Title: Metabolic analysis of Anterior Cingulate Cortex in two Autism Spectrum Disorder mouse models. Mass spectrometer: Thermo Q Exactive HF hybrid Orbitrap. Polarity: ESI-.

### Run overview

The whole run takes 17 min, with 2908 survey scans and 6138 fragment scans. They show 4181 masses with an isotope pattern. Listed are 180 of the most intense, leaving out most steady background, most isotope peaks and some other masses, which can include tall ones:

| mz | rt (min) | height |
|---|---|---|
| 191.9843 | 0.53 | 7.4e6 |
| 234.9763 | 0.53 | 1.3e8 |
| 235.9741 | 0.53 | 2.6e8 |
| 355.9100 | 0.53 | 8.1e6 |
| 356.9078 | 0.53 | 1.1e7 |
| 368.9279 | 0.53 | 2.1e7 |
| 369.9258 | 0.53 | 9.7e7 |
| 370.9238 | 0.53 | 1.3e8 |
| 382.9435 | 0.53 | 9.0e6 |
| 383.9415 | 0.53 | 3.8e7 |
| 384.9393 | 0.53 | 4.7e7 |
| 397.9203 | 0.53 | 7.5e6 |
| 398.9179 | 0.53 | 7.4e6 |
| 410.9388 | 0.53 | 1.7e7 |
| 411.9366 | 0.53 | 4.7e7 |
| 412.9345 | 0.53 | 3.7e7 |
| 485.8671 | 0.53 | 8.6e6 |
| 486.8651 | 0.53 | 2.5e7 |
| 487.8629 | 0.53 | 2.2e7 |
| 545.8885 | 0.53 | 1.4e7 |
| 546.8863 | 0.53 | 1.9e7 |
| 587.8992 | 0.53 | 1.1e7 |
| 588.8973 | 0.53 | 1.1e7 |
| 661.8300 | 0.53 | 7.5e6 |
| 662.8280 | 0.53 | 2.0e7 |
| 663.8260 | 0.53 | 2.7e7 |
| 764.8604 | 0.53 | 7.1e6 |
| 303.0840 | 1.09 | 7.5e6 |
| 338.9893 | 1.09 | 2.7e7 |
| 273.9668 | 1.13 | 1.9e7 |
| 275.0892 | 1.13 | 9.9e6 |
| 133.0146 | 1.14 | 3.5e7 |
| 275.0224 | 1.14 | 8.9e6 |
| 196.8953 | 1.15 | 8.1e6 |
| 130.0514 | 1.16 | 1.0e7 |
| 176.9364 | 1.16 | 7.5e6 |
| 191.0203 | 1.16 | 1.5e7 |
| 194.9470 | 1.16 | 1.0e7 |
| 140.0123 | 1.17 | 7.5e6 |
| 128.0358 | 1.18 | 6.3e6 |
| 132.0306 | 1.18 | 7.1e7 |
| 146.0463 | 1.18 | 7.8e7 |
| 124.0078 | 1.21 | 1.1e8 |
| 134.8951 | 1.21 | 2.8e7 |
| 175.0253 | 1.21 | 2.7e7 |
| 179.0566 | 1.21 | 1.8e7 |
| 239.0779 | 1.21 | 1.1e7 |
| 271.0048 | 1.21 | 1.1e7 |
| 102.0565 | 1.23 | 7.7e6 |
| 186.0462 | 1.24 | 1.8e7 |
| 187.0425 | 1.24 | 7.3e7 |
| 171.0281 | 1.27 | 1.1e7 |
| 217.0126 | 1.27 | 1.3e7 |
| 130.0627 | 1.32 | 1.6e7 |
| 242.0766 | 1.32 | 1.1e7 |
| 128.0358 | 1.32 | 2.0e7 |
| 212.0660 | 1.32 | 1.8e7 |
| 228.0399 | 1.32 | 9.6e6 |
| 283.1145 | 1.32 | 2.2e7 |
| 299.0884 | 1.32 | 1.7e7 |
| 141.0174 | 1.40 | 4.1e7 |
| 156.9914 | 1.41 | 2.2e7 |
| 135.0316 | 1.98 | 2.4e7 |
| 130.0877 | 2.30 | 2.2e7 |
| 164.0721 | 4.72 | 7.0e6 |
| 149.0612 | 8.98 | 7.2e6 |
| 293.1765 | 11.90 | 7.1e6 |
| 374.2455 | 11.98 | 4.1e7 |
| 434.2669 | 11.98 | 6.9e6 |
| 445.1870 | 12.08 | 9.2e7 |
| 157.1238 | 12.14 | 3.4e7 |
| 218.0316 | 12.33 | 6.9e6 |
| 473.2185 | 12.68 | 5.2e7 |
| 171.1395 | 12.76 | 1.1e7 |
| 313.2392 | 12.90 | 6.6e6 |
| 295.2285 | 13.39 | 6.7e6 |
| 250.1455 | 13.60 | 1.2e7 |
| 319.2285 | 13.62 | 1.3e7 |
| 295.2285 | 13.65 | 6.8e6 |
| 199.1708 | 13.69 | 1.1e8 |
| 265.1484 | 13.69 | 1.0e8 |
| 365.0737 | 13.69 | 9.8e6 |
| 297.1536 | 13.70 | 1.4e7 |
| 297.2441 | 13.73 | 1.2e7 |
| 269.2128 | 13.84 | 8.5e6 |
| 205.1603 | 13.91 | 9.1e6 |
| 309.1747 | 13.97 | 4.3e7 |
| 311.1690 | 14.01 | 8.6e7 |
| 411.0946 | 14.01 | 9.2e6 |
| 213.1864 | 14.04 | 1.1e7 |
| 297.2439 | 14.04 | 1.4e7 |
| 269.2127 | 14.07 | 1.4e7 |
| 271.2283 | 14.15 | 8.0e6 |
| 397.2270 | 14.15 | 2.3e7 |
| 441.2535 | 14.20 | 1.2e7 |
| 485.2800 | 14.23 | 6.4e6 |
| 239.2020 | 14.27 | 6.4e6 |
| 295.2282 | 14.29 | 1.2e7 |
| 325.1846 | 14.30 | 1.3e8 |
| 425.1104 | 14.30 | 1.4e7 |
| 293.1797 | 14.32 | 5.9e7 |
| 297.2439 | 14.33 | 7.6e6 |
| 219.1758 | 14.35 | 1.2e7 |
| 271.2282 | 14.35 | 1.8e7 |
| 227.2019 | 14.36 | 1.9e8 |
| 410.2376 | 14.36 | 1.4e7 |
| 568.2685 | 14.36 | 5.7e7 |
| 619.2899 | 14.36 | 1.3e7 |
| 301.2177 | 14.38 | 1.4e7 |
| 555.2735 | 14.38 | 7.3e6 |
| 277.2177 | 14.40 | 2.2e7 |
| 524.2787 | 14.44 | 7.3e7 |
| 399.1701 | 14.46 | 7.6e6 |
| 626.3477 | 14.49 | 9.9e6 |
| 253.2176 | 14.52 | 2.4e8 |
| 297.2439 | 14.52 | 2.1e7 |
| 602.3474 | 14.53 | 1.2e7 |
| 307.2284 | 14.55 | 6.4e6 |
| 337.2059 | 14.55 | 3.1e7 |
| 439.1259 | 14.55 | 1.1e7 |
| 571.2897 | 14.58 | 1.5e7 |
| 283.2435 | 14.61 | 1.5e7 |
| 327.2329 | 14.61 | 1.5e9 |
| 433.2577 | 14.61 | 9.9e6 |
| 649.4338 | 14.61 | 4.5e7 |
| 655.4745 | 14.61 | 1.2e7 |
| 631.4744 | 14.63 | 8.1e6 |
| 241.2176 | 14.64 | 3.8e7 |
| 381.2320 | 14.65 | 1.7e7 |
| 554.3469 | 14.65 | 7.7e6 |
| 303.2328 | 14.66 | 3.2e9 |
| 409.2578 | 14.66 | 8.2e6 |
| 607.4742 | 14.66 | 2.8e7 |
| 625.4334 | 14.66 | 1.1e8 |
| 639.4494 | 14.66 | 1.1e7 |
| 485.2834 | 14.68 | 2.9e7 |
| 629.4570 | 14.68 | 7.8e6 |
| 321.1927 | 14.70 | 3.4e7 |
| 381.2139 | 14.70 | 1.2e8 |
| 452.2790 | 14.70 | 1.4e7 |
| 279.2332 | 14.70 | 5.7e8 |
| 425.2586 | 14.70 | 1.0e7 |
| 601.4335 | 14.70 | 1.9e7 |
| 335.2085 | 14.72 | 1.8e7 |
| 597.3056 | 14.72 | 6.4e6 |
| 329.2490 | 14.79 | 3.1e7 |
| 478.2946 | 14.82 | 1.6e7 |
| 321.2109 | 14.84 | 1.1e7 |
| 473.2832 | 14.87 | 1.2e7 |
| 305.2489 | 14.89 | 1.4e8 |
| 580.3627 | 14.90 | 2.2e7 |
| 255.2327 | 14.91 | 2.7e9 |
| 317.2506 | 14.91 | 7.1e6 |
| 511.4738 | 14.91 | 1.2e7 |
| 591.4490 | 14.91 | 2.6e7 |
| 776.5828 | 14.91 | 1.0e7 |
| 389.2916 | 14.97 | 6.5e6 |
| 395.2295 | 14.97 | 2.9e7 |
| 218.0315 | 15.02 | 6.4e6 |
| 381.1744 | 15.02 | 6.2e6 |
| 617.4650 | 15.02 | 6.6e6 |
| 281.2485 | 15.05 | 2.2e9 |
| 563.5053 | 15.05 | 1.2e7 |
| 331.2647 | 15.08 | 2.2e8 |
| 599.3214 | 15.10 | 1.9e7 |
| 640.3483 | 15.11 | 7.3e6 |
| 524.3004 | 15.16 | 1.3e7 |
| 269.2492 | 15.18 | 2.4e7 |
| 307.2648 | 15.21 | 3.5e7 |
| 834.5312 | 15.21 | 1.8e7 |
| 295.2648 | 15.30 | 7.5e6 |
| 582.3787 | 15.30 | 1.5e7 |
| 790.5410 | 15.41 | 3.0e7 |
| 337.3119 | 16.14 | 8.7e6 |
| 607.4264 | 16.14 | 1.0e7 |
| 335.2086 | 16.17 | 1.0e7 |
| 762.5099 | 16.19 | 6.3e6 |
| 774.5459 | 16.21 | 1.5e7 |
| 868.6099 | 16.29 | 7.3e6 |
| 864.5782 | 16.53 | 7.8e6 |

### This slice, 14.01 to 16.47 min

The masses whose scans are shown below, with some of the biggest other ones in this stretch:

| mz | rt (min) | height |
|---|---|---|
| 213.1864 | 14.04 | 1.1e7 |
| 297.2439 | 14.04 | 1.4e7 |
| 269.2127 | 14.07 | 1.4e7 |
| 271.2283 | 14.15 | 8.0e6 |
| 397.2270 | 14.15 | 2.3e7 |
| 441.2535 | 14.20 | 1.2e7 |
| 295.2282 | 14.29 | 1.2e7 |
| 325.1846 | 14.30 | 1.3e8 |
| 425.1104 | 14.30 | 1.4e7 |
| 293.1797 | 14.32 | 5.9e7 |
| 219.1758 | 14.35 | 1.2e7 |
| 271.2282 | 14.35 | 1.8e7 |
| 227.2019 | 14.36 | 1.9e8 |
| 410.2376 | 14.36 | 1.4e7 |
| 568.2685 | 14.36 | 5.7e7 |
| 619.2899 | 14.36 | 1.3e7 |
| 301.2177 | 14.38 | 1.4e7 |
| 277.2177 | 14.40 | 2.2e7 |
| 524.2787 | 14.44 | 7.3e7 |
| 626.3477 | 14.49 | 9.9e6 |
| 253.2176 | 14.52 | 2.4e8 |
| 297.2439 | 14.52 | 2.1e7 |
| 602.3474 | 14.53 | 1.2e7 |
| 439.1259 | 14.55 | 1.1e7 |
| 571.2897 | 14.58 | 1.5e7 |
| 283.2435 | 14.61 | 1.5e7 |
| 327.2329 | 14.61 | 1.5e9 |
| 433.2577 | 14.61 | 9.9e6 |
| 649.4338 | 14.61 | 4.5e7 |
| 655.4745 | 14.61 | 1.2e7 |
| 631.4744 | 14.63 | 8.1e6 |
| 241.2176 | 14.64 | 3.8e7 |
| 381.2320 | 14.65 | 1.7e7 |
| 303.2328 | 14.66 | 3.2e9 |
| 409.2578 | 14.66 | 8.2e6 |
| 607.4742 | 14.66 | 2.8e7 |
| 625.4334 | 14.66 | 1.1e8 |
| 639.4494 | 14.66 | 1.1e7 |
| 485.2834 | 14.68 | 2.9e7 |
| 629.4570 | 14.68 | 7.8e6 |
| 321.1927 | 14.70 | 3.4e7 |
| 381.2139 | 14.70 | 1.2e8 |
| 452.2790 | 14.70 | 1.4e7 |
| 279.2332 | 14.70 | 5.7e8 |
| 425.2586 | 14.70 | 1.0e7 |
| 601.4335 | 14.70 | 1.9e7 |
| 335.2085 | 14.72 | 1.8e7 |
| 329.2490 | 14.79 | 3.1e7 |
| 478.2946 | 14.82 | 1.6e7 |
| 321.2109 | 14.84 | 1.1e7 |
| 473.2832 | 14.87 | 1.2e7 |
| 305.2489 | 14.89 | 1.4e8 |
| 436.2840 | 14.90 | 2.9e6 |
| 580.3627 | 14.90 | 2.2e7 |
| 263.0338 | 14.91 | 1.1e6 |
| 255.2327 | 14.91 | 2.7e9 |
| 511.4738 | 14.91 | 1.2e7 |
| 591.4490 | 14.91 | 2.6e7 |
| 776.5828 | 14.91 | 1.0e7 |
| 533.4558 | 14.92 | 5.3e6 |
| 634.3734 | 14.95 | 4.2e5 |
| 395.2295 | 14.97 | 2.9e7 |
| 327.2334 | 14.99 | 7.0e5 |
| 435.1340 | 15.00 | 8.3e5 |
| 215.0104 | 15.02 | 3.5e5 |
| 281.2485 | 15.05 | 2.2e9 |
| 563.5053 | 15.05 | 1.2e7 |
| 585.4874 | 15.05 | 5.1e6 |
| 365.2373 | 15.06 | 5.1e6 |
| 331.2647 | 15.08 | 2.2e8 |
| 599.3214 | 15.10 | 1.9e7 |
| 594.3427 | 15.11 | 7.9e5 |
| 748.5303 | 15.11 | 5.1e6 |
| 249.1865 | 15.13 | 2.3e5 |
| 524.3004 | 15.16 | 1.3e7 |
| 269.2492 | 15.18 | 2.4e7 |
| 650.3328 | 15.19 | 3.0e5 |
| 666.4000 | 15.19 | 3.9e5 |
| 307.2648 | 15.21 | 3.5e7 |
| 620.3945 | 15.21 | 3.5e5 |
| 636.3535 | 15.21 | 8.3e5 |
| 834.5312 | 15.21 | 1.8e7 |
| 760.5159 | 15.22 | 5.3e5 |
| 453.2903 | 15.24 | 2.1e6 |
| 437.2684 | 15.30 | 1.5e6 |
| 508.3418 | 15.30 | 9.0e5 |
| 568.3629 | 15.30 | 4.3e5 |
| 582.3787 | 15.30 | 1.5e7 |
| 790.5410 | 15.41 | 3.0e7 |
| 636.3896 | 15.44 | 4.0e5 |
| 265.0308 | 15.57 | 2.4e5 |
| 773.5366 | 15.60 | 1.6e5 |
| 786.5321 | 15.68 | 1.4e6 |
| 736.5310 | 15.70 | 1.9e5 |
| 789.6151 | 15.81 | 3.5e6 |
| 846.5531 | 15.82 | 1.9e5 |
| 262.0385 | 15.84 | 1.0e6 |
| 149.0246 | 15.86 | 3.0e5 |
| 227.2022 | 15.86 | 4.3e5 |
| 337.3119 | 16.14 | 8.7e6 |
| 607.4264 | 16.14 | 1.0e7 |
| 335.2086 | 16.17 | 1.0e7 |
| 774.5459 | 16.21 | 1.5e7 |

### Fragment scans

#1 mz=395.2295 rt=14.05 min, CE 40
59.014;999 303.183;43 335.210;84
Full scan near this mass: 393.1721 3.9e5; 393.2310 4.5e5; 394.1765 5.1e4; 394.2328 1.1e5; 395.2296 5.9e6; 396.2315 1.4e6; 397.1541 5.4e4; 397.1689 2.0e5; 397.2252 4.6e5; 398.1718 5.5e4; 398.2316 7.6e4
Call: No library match. Ranked ion formulas (unconfirmed): C18H35O9- 0.89. If C18H35O9-: fragment formulas: 303.183 C15H27O6-, 59.014 C2H3O2-.

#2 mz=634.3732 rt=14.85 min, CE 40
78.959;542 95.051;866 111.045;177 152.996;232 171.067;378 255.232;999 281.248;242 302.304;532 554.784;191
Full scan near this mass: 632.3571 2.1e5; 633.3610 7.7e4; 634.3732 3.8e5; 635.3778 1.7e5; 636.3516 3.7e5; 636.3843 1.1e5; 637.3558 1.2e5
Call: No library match. No confident formula.

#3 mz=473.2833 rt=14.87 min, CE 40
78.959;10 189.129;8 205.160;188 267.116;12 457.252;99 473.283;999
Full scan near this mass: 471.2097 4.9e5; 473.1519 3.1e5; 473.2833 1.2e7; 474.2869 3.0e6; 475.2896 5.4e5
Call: Likely formula C28H43O4P ([M-H]-, ion C28H42O4P-).
Annotated peaks:
  78.959 = O3P-
  189.129 = C13H17O-
  205.160 = C14H21O-
  267.116 = C14H20O3P-
  457.252 = C27H38O4P- loss of CH4
  473.283 = C28H42O4P- precursor
Chance of each structure for C28H43O4P [M-H]-:
  bis(2,4-ditert-butylphenyl) hydrogen phosphate, CC(C)(C)c1ccc(OP(=O)(O)Oc2ccc(C(C)(C)C)cc2C(C)(C)C)c(C(C)(C)C)c1: 0.44
  bis(3,5-ditert-butyl-4-hydroxyphenyl)phosphinic acid, CC(C)(C)c1cc(P(=O)(O)c2cc(C(C)(C)C)c(O)c(C(C)(C)C)c2)cc(C(C)(C)C)c1O: 0.11
  bis(3,5-ditert-butylphenyl) hydrogen phosphate, CC(C)(C)c1cc(OP(=O)(O)Oc2cc(C(C)(C)C)cc(C(C)(C)C)c2)cc(C(C)(C)C)c1: 0.04
  other: 0.41

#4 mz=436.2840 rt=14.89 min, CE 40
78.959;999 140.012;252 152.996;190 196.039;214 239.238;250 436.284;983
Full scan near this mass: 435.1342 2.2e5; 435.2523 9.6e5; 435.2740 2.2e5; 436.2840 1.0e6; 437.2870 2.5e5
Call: Ion formula C21H43NO6P-; adduct and structure open. Likely class: Glycerophospholipids.
Annotated peaks:
  78.959 = O3P-
  140.012 = C2H7NO4P-
  152.996 = C3H6O5P-
  196.039 = C5H11NO5P-
  239.238 = C16H31O- loss of C5H12NO5P
  436.284 = C21H43NO6P- precursor

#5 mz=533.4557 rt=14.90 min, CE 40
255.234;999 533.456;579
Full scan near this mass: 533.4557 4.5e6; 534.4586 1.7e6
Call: Ion formula C32H62NaO4-; adduct and structure open. Another ion of the same compound would help confirm this.
Annotated peaks:
  255.234 = C16H31O2-
  533.456 = C32H62NaO4- precursor

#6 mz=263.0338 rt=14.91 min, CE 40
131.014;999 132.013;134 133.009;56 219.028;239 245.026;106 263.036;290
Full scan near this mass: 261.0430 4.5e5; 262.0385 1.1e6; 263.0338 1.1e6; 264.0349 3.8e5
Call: The ion at 131.014 would be the monomer if this is a proton-bound dimer. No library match. No confident formula.

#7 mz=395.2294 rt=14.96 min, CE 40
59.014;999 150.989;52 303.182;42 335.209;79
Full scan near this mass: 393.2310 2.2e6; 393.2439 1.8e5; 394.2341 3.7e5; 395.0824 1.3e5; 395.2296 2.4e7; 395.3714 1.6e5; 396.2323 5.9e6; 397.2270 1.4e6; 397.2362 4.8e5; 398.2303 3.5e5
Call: The ion is best explained as C18H35O9-.
Annotated peaks:
  59.014 = C2H3O2-
  303.182 = C15H27O6- loss of C3H8O3
  335.209 = C16H31O7- loss of C2H4O2

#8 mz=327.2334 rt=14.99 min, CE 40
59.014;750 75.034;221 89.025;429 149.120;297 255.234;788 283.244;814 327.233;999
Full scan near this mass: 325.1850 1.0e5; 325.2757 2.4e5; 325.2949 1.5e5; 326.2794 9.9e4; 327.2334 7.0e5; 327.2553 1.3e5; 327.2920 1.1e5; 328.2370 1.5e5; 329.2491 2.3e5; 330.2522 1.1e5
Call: Tentative composition C22H31O2-. May be an in-source fragment.

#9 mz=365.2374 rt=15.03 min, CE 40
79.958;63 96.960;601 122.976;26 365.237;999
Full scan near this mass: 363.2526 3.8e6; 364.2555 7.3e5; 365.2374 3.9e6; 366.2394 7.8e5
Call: Likely formula C18H38O5S ([M-H]-, ion C18H37O5S-). Likely class: Organic sulfuric acids and derivatives.
Annotated peaks:
  96.960 = HO4S-
  122.976 = C2H3O4S-
  365.237 = C18H37O5S- precursor
Chance of each structure for C18H38O5S [M-H]-:
  2-hexadecoxyethyl hydrogen sulfate, CCCCCCCCCCCCCCCCOCCOS(=O)(=O)O: 0.48
  other: 0.52

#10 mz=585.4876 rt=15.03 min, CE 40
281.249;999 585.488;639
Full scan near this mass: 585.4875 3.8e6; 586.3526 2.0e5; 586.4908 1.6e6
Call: Ion formula C36H66NaO4-; adduct and structure open. Another ion of the same compound would help confirm this.
Annotated peaks:
  281.249 = C18H33O2-
  585.488 = C36H66NaO4- precursor

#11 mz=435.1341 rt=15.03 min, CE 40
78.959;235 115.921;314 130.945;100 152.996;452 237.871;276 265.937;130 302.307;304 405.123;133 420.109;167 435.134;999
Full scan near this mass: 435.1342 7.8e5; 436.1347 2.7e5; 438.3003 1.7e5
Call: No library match. No confident formula. Losses from the precursor: CH2O to 405.123.

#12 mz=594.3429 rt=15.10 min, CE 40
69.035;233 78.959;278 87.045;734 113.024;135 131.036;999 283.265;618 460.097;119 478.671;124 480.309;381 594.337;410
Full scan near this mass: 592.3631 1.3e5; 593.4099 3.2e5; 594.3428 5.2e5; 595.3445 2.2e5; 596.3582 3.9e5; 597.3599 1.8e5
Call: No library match. No confident formula.

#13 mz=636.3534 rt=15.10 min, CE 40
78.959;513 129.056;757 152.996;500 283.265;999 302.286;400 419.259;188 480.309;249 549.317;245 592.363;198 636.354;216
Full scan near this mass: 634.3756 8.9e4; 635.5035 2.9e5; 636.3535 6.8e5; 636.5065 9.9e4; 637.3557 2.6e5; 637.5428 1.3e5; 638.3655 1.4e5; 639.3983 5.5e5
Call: Ion formula C30H55NO11P-; adduct and structure open.
Annotated peaks:
  78.959 = O3P-
  129.056 = C6H9O3-
  152.996 = C3H6O5P-
  283.265 = C18H35O2-
  302.286 = C21H36N-
  419.259 = C21H40O6P-
  480.309 = C27H44O7-•
  592.363 = C29H55NO9P- loss of CO2
  636.354 = C30H55NO11P- precursor

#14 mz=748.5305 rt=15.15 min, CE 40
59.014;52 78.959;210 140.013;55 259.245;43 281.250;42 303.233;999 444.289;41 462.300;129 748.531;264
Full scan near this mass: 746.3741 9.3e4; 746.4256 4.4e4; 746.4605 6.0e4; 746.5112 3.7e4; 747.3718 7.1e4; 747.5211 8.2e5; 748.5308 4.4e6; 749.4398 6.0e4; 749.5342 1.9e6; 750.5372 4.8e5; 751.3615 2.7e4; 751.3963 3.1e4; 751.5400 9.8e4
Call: Likely formula C43H76NO7P ([M-H]-, ion C43H75NO7P-). Likely class: Glycerophospholipids.
Annotated peaks:
  59.014 = C2H3O2-
  78.959 = O3P-
  140.013 = C2H7NO4P-
  281.250 = C18H33O2-
  303.233 = C20H31O2-
  444.289 = C23H43NO5P-
  462.300 = C23H45NO6P-
  748.531 = C43H75NO7P- precursor

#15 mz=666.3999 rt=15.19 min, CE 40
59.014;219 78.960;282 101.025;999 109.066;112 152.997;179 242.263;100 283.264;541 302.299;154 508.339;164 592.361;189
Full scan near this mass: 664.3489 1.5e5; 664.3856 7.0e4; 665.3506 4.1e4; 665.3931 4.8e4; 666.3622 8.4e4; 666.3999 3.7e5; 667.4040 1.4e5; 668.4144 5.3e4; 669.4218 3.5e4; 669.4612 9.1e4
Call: Ion formula C32H61NO11P-; adduct and structure open. Another ion of the same compound would help confirm this.
Annotated peaks:
  59.014 = C2H3O2-
  78.960 = O3P-
  101.025 = C4H5O3-
  109.066 = C7H9O-
  152.997 = C3H6O5P-
  283.264 = C18H35O2-

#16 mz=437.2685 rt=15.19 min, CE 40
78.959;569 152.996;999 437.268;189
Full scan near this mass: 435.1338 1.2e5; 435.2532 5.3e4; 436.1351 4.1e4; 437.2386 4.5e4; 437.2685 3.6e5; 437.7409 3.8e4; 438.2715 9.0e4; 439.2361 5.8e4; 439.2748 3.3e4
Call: C21H43O7P, seen as [M-H]-: LPA 18:0. Class: lysophosphatidic acid.
Annotated peaks:
  78.959 = O3P-
  152.996 = C3H6O5P-
  437.268 = C21H42O7P- precursor

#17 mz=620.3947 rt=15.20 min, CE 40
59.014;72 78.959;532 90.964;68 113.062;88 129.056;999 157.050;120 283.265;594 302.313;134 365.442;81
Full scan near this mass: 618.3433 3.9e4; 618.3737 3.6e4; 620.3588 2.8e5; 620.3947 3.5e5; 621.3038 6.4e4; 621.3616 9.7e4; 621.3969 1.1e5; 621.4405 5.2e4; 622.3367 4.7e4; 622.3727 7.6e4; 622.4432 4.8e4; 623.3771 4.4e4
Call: Likely the lipid PC 23:1;O (C31H60NO9P, [M-H]-).
Annotated peaks:
  59.014 = C2H3O2-
  78.959 = O3P-
  113.062 = C6H9O2-
  129.056 = C6H9O3-
  157.050 = C7H9O4-
  283.265 = C18H35O2-

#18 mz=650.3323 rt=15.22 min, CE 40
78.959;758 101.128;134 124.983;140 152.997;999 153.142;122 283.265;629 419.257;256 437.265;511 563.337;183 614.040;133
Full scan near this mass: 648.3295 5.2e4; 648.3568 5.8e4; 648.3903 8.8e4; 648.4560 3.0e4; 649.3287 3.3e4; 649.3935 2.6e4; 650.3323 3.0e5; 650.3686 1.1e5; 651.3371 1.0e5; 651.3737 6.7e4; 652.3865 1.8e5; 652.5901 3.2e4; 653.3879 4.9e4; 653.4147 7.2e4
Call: Tentatively the lipid PS 24:2;O2 (C30H54NO12P, [M-H]-).
Annotated peaks:
  78.959 = O3P-
  152.997 = C3H6O5P-
  283.265 = C18H35O2-
  419.257 = C21H40O6P-
  563.337 = C28H52O9P- loss of C2HNO3

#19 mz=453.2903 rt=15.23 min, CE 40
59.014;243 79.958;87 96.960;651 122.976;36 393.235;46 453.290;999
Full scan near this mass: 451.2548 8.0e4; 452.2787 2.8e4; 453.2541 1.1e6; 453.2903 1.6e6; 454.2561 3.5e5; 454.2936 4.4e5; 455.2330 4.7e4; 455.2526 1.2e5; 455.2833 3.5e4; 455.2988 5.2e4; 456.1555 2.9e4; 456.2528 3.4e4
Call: Likely formula C22H46O7S ([M-H]-, ion C22H45O7S-). Likely class: Organic sulfuric acids and derivatives.
Annotated peaks:
  59.014 = C2H3O2-
  96.960 = HO4S-
  122.976 = C2H3O4S-
  453.290 = C22H45O7S- precursor
Chance of each structure for C22H46O7S [M-H]-:
  2-[2-(2-hexadecoxyethoxy)ethoxy]ethyl hydrogen sulfate, CCCCCCCCCCCCCCCCOCCOCCOCCOS(=O)(=O)O: 0.43
  other: 0.57

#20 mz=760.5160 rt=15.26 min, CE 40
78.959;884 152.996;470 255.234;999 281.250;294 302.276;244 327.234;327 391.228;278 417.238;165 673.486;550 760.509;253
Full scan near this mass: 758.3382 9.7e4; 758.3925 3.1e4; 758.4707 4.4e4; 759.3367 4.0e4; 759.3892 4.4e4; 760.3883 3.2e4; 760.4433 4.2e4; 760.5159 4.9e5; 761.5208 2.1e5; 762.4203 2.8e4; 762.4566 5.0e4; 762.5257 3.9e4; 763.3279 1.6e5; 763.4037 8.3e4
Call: The fragments point to phosphatidylserine: PS 16:0_18:1, C40H76NO10P, [M-H]-.
Annotated peaks:
  78.959 = O3P-
  152.996 = C3H6O5P-
  255.234 = C16H31O2-
  281.250 = C18H33O2-
  327.234 = C22H31O2-
  391.228 = C19H36O6P-
  760.509 = C40H75NO10P- precursor

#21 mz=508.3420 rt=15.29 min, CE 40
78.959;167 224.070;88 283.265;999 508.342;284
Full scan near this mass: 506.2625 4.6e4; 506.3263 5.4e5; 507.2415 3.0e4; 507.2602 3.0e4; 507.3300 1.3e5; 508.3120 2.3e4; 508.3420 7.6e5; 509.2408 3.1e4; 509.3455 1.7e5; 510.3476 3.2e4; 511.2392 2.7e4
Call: Ion formula C25H51NO7P-; adduct and structure open. Likely class: Glycerophospholipids.
Annotated peaks:
  78.959 = O3P-
  224.070 = C7H15NO5P-
  283.265 = C18H35O2-
  508.342 = C25H51NO7P- precursor

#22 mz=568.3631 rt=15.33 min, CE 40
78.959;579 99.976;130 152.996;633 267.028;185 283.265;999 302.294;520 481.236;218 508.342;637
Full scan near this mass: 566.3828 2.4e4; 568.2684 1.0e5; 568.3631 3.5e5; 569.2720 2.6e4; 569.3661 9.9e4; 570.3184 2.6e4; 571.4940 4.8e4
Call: LPC 18:0, C26H54NO7P, [M+HCOO]-; lysophosphatidylcholine by its class-specific fragments.
Annotated peaks:
  78.959 = O3P-
  152.996 = C3H6O5P-
  267.028 = C8H12O8P-
  283.265 = C18H35O2-
  508.342 = C25H51NO7P- loss of C2H4O2

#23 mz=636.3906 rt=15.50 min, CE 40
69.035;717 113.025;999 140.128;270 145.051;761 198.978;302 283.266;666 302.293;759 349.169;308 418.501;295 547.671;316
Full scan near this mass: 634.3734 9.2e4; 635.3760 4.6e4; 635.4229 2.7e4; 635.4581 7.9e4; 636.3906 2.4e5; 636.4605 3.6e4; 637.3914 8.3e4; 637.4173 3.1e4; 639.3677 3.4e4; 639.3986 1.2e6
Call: Tentatively the lipid PC 23:1;O2 (C31H60NO10P, [M-H]-).
Annotated peaks:
  69.035 = C4H5O-
  113.025 = C5H5O3-
  145.051 = C6H9O4-
  283.266 = C18H35O2-
  349.169 = C22H23NO3-•

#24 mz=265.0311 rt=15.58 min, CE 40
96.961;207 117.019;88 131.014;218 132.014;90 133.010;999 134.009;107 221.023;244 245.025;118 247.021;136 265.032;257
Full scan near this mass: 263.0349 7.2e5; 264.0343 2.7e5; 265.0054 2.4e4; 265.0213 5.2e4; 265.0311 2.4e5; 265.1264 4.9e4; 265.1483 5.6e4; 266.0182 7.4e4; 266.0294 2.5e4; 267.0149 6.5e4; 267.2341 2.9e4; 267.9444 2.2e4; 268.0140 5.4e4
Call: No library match. No confident formula. Losses from the precursor: H2O to 247.021, HF to 245.025.

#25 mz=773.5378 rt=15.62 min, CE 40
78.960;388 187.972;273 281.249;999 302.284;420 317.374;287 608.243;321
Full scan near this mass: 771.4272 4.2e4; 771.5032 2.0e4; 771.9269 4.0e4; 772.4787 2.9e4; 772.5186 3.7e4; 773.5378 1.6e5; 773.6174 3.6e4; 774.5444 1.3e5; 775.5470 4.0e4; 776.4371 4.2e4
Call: Likely formula C42H79O10P ([M-H]-, ion C42H78O10P-). A better scan would help confirm this.
Annotated peaks:
  78.960 = O3P-
  281.249 = C18H33O2-

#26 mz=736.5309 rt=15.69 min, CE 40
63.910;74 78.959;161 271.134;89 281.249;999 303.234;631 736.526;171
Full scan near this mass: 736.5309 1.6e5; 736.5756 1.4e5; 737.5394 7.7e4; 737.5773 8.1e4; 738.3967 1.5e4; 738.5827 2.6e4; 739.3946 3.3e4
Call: Likely the lipid PC O-34:5 (C42H76NO7P, [M-H]-).
Annotated peaks:
  78.959 = O3P-
  271.134 = C17H19O3-
  281.249 = C18H33O2-
  303.234 = C20H31O2-
  736.526 = C42H75NO7P- precursor

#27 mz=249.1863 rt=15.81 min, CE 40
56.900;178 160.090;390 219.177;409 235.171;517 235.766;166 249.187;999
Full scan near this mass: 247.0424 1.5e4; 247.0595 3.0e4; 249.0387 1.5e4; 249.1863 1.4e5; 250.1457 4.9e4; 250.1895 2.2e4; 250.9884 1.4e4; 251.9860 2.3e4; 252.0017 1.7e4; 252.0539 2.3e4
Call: Likely formula C16H26O2 ([M-H]-, ion C16H25O2-). Likely class: Benzene and substituted derivatives.
Annotated peaks:
  160.090 = C11H12O-•
  219.177 = C15H23O- loss of CH2O
  235.171 = C15H23O2- loss of CH2
  249.187 = C16H25O2- precursor
Chance of each structure for C16H26O2 [M-H]-:
  2,6-ditert-butyl-4-(methoxymethyl)phenol, COCc1cc(C(C)(C)C)c(O)c(C(C)(C)C)c1: 0.38
  2,6-di(butan-2-yl)-4-(methoxymethyl)phenol, CCC(C)c1cc(COC)cc(C(C)CC)c1O: 0.04
  Cc1cc(C(C)(C)CC(C)(C)C)cc(CO)c1O: 0.04
  other: 0.54

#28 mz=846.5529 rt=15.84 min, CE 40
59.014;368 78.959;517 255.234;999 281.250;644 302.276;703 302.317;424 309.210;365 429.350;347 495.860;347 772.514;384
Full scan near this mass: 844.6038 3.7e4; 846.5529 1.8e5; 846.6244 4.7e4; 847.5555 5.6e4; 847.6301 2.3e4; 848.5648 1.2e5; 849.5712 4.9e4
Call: Tentative composition C44H81NO12P-.
Annotated peaks:
  59.014 = C2H3O2-
  78.959 = O3P-
  255.234 = C16H31O2-
  281.250 = C18H33O2-
  309.210 = C21H27NO-•
  772.514 = C41H75NO10P- loss of C3H6O2

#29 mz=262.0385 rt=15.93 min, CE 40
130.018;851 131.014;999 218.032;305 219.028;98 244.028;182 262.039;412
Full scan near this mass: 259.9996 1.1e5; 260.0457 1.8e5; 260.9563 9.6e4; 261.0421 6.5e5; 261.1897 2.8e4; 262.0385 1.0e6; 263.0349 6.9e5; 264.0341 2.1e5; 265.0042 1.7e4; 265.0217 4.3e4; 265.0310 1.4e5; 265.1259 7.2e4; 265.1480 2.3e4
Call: Reads as metal adduct ion.

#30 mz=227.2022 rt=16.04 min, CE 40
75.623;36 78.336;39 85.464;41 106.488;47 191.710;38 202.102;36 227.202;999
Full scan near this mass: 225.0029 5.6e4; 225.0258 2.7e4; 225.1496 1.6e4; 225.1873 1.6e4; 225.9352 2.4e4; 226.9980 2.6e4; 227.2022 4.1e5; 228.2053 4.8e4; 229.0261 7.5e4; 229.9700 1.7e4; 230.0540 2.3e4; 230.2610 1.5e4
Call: Tentative composition C14H27O2-. A better scan would help confirm this.

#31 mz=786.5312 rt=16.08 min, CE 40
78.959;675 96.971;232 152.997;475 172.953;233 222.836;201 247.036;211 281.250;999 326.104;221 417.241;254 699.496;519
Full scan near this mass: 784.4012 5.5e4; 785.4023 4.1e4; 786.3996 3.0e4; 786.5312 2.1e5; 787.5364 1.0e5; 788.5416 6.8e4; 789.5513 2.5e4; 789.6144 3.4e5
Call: [M-H]- of PS 18:1_18:1, C42H78NO10P (rule-based lipid annotation). Chain lengths come from the fragments; sn-positions and double-bond positions are open.
Annotated peaks:
  78.959 = O3P-
  96.971 = H2O4P-
  152.997 = C3H6O5P-
  172.953 = C4NO5P-•
  281.250 = C18H33O2-
  326.104 = C18H16NO5-
  417.241 = C21H38O6P-

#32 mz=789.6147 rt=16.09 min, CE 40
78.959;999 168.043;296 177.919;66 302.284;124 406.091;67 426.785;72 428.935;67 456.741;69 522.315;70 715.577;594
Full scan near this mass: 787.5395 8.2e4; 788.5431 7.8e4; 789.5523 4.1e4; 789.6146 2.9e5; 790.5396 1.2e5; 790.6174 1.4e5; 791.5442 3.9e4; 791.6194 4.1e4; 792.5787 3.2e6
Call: [M+CH3COO]- of SM 36:1;O2, C41H83N2O6P.
Annotated peaks:
  78.959 = O3P-
  168.043 = C4H11NO4P-
  715.577 = C40H80N2O6P- loss of C3H6O2

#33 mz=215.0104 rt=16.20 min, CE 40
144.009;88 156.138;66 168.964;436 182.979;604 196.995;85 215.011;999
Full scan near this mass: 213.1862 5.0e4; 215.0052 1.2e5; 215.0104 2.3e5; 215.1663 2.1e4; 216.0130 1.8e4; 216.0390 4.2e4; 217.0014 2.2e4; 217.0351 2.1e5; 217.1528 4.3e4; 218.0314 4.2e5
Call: Reads as inorganic or metal-containing ion.

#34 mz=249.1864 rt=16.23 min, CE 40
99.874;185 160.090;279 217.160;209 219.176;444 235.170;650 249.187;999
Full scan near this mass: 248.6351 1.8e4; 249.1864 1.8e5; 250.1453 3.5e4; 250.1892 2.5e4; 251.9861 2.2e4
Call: Likely formula C16H26O2 ([M-H]-, ion C16H25O2-). Likely class: Benzene and substituted derivatives.
Annotated peaks:
  160.090 = C11H12O-•
  217.160 = C15H21O- loss of CH4O
  219.176 = C15H23O- loss of CH2O
  235.170 = C15H23O2- loss of CH2
  249.187 = C16H25O2- precursor
Chance of each structure for C16H26O2 [M-H]-:
  2,6-ditert-butyl-4-(methoxymethyl)phenol, COCc1cc(C(C)(C)C)c(O)c(C(C)(C)C)c1: 0.28
  4-(methoxymethyl)-2,6-bis(2-methylpropyl)phenol, COCc1cc(CC(C)C)c(O)c(CC(C)C)c1: 0.06
  Cc1cc(C(C)(C)CC(C)(C)C)cc(CO)c1O: 0.06
  2,6-di(butan-2-yl)-4-(methoxymethyl)phenol, CCC(C)c1cc(COC)cc(C(C)CC)c1O: 0.04
  other: 0.56

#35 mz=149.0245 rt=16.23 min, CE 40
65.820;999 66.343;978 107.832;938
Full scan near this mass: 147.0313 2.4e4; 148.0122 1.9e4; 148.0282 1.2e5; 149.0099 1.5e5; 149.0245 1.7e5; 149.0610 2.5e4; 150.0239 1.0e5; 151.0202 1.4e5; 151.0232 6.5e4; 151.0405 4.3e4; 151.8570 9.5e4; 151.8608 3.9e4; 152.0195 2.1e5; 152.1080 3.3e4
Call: Tentative composition C8H5O3-. A better scan would help confirm this. The spectrum may be mixed.

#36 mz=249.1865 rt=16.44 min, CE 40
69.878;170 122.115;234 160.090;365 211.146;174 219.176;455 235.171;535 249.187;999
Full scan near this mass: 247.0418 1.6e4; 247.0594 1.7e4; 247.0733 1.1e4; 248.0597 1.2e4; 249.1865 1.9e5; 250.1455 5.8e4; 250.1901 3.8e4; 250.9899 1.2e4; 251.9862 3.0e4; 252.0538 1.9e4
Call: Likely formula C16H26O2 ([M-H]-, ion C16H25O2-). Likely class: Benzene and substituted derivatives.
Annotated peaks:
  160.090 = C11H12O-•
  219.176 = C15H23O- loss of CH2O
  235.171 = C15H23O2- loss of CH2
  249.187 = C16H25O2- precursor
Chance of each structure for C16H26O2 [M-H]-:
  2,6-ditert-butyl-4-(methoxymethyl)phenol, COCc1cc(C(C)(C)C)c(O)c(C(C)(C)C)c1: 0.27
  4-(methoxymethyl)-2,6-bis(2-methylpropyl)phenol, COCc1cc(CC(C)C)c(O)c(CC(C)C)c1: 0.06
  Cc1cc(C(C)(C)CC(C)(C)C)cc(CO)c1O: 0.06
  2,6-di(butan-2-yl)-4-(methoxymethyl)phenol, CCC(C)c1cc(COC)cc(C(C)CC)c1O: 0.04
  other: 0.57

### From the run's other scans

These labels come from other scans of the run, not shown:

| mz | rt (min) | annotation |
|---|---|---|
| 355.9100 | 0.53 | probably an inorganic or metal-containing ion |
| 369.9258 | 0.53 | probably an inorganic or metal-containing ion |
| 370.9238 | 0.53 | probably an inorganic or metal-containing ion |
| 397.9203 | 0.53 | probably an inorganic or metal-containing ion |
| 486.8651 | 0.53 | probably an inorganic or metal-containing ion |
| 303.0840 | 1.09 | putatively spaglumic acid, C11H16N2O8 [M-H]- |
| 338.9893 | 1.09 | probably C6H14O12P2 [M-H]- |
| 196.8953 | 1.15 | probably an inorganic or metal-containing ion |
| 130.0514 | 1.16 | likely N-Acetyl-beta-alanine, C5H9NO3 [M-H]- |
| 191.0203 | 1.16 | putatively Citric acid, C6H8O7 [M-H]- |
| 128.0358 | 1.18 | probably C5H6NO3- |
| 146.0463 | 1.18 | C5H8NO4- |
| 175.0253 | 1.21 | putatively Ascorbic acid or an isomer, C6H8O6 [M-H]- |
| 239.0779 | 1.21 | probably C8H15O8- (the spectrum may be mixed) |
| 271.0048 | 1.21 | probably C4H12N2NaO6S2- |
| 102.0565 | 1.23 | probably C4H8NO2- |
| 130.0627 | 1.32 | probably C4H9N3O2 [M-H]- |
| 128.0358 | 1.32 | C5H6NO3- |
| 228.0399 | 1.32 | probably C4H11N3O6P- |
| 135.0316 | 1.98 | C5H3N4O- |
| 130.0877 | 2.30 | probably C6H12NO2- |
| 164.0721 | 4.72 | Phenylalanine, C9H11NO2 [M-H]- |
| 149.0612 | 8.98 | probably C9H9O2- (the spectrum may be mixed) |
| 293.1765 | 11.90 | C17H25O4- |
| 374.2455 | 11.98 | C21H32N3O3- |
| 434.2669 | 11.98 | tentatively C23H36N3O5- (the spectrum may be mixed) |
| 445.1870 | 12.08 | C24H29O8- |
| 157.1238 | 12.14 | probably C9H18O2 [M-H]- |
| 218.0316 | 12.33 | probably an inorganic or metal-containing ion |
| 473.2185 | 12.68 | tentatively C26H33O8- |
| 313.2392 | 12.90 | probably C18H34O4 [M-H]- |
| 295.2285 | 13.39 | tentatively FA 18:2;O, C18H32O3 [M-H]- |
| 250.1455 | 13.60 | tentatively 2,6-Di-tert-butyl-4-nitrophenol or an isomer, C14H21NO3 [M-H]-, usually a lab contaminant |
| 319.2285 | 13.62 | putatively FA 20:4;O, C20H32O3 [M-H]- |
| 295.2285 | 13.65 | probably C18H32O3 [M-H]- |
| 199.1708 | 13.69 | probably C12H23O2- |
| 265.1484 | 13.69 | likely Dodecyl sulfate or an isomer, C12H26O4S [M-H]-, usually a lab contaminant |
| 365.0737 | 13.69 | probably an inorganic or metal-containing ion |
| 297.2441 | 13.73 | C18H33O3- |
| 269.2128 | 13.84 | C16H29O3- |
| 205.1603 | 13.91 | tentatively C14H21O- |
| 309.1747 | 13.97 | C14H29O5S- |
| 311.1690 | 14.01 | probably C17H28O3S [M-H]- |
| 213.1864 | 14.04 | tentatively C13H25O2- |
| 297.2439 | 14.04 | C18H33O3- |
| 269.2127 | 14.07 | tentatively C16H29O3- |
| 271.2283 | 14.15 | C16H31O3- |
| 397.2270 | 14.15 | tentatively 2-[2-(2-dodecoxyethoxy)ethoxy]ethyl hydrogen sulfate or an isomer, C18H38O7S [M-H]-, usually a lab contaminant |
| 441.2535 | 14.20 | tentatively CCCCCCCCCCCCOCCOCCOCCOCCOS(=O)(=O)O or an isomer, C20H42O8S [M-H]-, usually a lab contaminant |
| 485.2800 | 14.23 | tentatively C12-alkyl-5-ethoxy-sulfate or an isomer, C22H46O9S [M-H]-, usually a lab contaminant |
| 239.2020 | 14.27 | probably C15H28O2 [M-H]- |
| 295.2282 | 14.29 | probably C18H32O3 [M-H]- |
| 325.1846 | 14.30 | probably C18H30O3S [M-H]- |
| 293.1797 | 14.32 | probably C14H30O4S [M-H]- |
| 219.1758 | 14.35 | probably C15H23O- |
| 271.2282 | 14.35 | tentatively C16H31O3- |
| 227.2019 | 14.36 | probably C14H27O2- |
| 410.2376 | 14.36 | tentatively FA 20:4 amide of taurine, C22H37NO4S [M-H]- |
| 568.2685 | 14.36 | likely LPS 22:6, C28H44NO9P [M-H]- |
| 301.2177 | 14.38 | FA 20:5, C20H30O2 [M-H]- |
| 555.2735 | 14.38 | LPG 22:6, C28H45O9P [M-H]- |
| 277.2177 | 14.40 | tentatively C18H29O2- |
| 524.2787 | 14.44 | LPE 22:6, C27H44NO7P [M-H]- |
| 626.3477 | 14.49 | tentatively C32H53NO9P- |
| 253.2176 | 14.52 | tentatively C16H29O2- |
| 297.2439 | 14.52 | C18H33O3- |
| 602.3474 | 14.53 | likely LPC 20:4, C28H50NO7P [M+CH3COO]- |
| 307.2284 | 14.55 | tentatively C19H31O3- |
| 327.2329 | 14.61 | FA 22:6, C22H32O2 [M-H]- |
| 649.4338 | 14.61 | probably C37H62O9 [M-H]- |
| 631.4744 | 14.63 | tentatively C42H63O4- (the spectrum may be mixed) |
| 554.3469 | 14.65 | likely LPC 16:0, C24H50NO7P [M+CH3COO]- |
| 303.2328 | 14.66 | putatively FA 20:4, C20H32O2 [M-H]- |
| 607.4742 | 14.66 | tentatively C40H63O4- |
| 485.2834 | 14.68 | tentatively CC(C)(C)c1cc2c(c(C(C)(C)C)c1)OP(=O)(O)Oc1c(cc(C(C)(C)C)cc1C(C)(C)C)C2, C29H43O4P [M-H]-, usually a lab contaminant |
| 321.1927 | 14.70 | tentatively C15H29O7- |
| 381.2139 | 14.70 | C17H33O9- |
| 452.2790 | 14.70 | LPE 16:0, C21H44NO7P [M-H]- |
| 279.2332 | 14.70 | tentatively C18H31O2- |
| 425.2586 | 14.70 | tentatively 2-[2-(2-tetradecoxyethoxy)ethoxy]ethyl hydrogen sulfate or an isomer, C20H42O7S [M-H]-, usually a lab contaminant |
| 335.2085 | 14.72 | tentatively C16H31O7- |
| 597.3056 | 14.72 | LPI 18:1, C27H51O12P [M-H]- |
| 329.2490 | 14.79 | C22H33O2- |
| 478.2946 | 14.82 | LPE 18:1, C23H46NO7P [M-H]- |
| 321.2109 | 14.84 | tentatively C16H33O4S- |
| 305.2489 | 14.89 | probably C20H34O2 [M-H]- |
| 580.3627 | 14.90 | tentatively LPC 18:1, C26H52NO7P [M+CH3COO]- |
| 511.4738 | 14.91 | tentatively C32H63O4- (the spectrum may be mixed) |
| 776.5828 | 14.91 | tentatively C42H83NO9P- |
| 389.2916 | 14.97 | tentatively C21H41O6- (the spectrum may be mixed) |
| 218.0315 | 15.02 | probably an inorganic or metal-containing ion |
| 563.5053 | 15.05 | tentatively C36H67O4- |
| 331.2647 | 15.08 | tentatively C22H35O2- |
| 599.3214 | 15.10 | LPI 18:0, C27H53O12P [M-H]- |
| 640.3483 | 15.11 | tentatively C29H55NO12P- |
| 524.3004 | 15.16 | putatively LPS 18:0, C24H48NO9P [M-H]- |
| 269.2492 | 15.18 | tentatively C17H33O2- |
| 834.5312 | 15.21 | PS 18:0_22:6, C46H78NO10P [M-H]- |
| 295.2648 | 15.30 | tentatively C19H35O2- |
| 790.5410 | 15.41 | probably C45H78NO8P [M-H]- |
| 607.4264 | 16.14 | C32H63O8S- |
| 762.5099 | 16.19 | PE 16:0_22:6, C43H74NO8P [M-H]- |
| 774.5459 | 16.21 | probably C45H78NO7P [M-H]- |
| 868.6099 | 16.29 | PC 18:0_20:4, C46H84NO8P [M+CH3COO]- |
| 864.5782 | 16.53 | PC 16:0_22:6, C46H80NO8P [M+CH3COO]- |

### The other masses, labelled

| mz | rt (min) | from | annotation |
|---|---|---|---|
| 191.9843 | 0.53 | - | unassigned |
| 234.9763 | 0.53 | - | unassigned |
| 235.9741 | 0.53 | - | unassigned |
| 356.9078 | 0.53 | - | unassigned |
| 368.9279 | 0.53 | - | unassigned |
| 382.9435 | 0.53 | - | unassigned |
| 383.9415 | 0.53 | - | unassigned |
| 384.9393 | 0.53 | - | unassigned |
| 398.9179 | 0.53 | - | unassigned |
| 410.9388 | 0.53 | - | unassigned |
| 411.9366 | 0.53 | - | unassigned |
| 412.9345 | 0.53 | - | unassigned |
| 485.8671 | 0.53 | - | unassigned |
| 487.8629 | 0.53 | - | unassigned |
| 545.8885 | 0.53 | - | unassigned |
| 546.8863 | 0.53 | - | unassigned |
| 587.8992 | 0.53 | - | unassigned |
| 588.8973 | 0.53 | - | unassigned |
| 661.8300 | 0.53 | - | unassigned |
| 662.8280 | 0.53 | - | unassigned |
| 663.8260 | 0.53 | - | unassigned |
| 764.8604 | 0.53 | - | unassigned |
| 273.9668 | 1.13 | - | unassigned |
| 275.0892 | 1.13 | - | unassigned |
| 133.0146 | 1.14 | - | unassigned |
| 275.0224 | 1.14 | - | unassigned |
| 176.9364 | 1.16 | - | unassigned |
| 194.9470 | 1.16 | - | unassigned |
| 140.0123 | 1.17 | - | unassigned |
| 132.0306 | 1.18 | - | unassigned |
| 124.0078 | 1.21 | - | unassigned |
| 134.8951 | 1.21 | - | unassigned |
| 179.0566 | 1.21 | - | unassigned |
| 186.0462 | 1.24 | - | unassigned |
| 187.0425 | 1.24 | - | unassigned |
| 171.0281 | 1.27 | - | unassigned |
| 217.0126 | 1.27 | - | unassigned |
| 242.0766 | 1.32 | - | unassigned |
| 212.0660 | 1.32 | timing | probably [M-H+CH3COONa]- of the molecule that gives 130.0627 (C4H9N3O2) |
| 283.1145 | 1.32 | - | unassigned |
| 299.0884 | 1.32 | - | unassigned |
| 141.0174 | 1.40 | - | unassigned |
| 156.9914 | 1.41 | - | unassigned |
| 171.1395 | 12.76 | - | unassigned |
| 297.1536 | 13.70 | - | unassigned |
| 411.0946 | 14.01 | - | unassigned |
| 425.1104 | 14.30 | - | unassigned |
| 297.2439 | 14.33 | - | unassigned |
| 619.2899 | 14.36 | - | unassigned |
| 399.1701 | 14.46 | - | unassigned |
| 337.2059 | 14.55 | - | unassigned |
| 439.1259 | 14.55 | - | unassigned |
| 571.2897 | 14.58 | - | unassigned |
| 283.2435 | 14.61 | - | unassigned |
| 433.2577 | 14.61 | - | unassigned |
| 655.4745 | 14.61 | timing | probably [2M-H]- of the molecule that gives 327.2329 (FA 22:6) |
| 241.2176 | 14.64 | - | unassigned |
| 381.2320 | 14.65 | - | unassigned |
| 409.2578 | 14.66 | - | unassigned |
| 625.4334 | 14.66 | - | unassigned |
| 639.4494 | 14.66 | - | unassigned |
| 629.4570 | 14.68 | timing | probably [2M+Na-2H]- of the molecule that gives 303.2328 (putatively FA 20:4) |
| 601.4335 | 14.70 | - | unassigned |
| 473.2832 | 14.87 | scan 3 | probably C28H43O4P [M-H]- |
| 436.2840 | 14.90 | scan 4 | C21H43NO6P- |
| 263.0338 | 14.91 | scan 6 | unassigned |
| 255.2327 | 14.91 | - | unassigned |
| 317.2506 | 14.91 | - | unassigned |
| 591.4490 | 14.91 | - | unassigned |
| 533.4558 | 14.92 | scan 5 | probably C32H62NaO4- |
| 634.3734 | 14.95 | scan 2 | unassigned |
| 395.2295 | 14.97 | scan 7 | C18H35O9- |
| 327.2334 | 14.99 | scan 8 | tentatively C22H31O2- |
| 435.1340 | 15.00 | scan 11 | unassigned |
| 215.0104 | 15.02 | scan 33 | probably an inorganic or metal-containing ion |
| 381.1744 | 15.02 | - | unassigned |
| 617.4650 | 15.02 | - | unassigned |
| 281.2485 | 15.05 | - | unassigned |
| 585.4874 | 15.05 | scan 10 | probably C36H66NaO4- |
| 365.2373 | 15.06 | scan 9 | probably C18H38O5S [M-H]- |
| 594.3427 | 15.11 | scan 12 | unassigned |
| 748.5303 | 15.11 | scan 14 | probably C43H76NO7P [M-H]- |
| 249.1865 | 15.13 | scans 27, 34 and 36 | probably C16H26O2 [M-H]- |
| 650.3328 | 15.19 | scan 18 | tentatively PS 24:2;O2, C30H54NO12P [M-H]- |
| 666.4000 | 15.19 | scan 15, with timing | probably [M+HCOO]- of the molecule that gives 620.3945 (likely PC 23:1;O) |
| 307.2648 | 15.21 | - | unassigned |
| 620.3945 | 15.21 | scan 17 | likely PC 23:1;O, C31H60NO9P [M-H]- |
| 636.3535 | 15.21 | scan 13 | C30H55NO11P- |
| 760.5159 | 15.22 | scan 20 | PS 16:0_18:1, C40H76NO10P [M-H]- |
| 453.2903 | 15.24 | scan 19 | probably C22H46O7S [M-H]- |
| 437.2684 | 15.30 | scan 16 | putatively LPA 18:0, C21H43O7P [M-H]- |
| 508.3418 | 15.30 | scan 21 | C25H51NO7P- |
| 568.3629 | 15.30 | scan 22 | LPC 18:0, C26H54NO7P [M+HCOO]- |
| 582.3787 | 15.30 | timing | probably [M+CH3COO]- of the molecule that gives 568.3629 (LPC 18:0) |
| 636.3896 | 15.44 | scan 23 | tentatively PC 23:1;O2, C31H60NO10P [M-H]- |
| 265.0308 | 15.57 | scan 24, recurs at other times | unassigned (perhaps background, or a peak's tail) |
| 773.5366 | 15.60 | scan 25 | probably C42H79O10P [M-H]- |
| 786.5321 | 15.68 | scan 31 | PS 18:1_18:1, C42H78NO10P [M-H]- |
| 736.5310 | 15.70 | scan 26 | likely PC O-34:5, C42H76NO7P [M-H]- |
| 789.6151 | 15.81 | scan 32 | SM 36:1;O2, C41H83N2O6P [M+CH3COO]- |
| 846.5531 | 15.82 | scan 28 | tentatively C44H81NO12P- |
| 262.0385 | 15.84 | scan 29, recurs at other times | probably a metal adduct ion (perhaps background, or a peak's tail) |
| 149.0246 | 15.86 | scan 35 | tentatively C8H5O3- (the spectrum may be mixed) |
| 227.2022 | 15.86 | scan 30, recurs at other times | tentatively C14H27O2- (perhaps background, or a peak's tail) |
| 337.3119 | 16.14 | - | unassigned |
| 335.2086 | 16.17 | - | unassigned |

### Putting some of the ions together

- At 1.32 min, 2 masses probably come from one molecule, C4H9N3O2: 130.0627 [M-H]- and 212.0660 [M-H+CH3COONa]-.
- At 14.61 min, 2 masses probably come from one molecule, FA 22:6 (C22H32O2): 327.2329 [M-H]- and 655.4745 [2M-H]-.
- At 14.66 min, 2 masses probably come from one molecule, putatively FA 20:4 (C20H32O2): 303.2328 [M-H]- and 629.4570 [2M+Na-2H]-.
- At 15.21 min, 2 masses probably come from one molecule, likely PC 23:1;O (C31H60NO9P): 620.3945 [M-H]- and 666.4000 [M+HCOO]-.
- At 15.30 min, 2 masses probably come from one molecule, LPC 18:0 (C26H54NO7P): 568.3629 [M+HCOO]- and 582.3787 [M+CH3COO]-.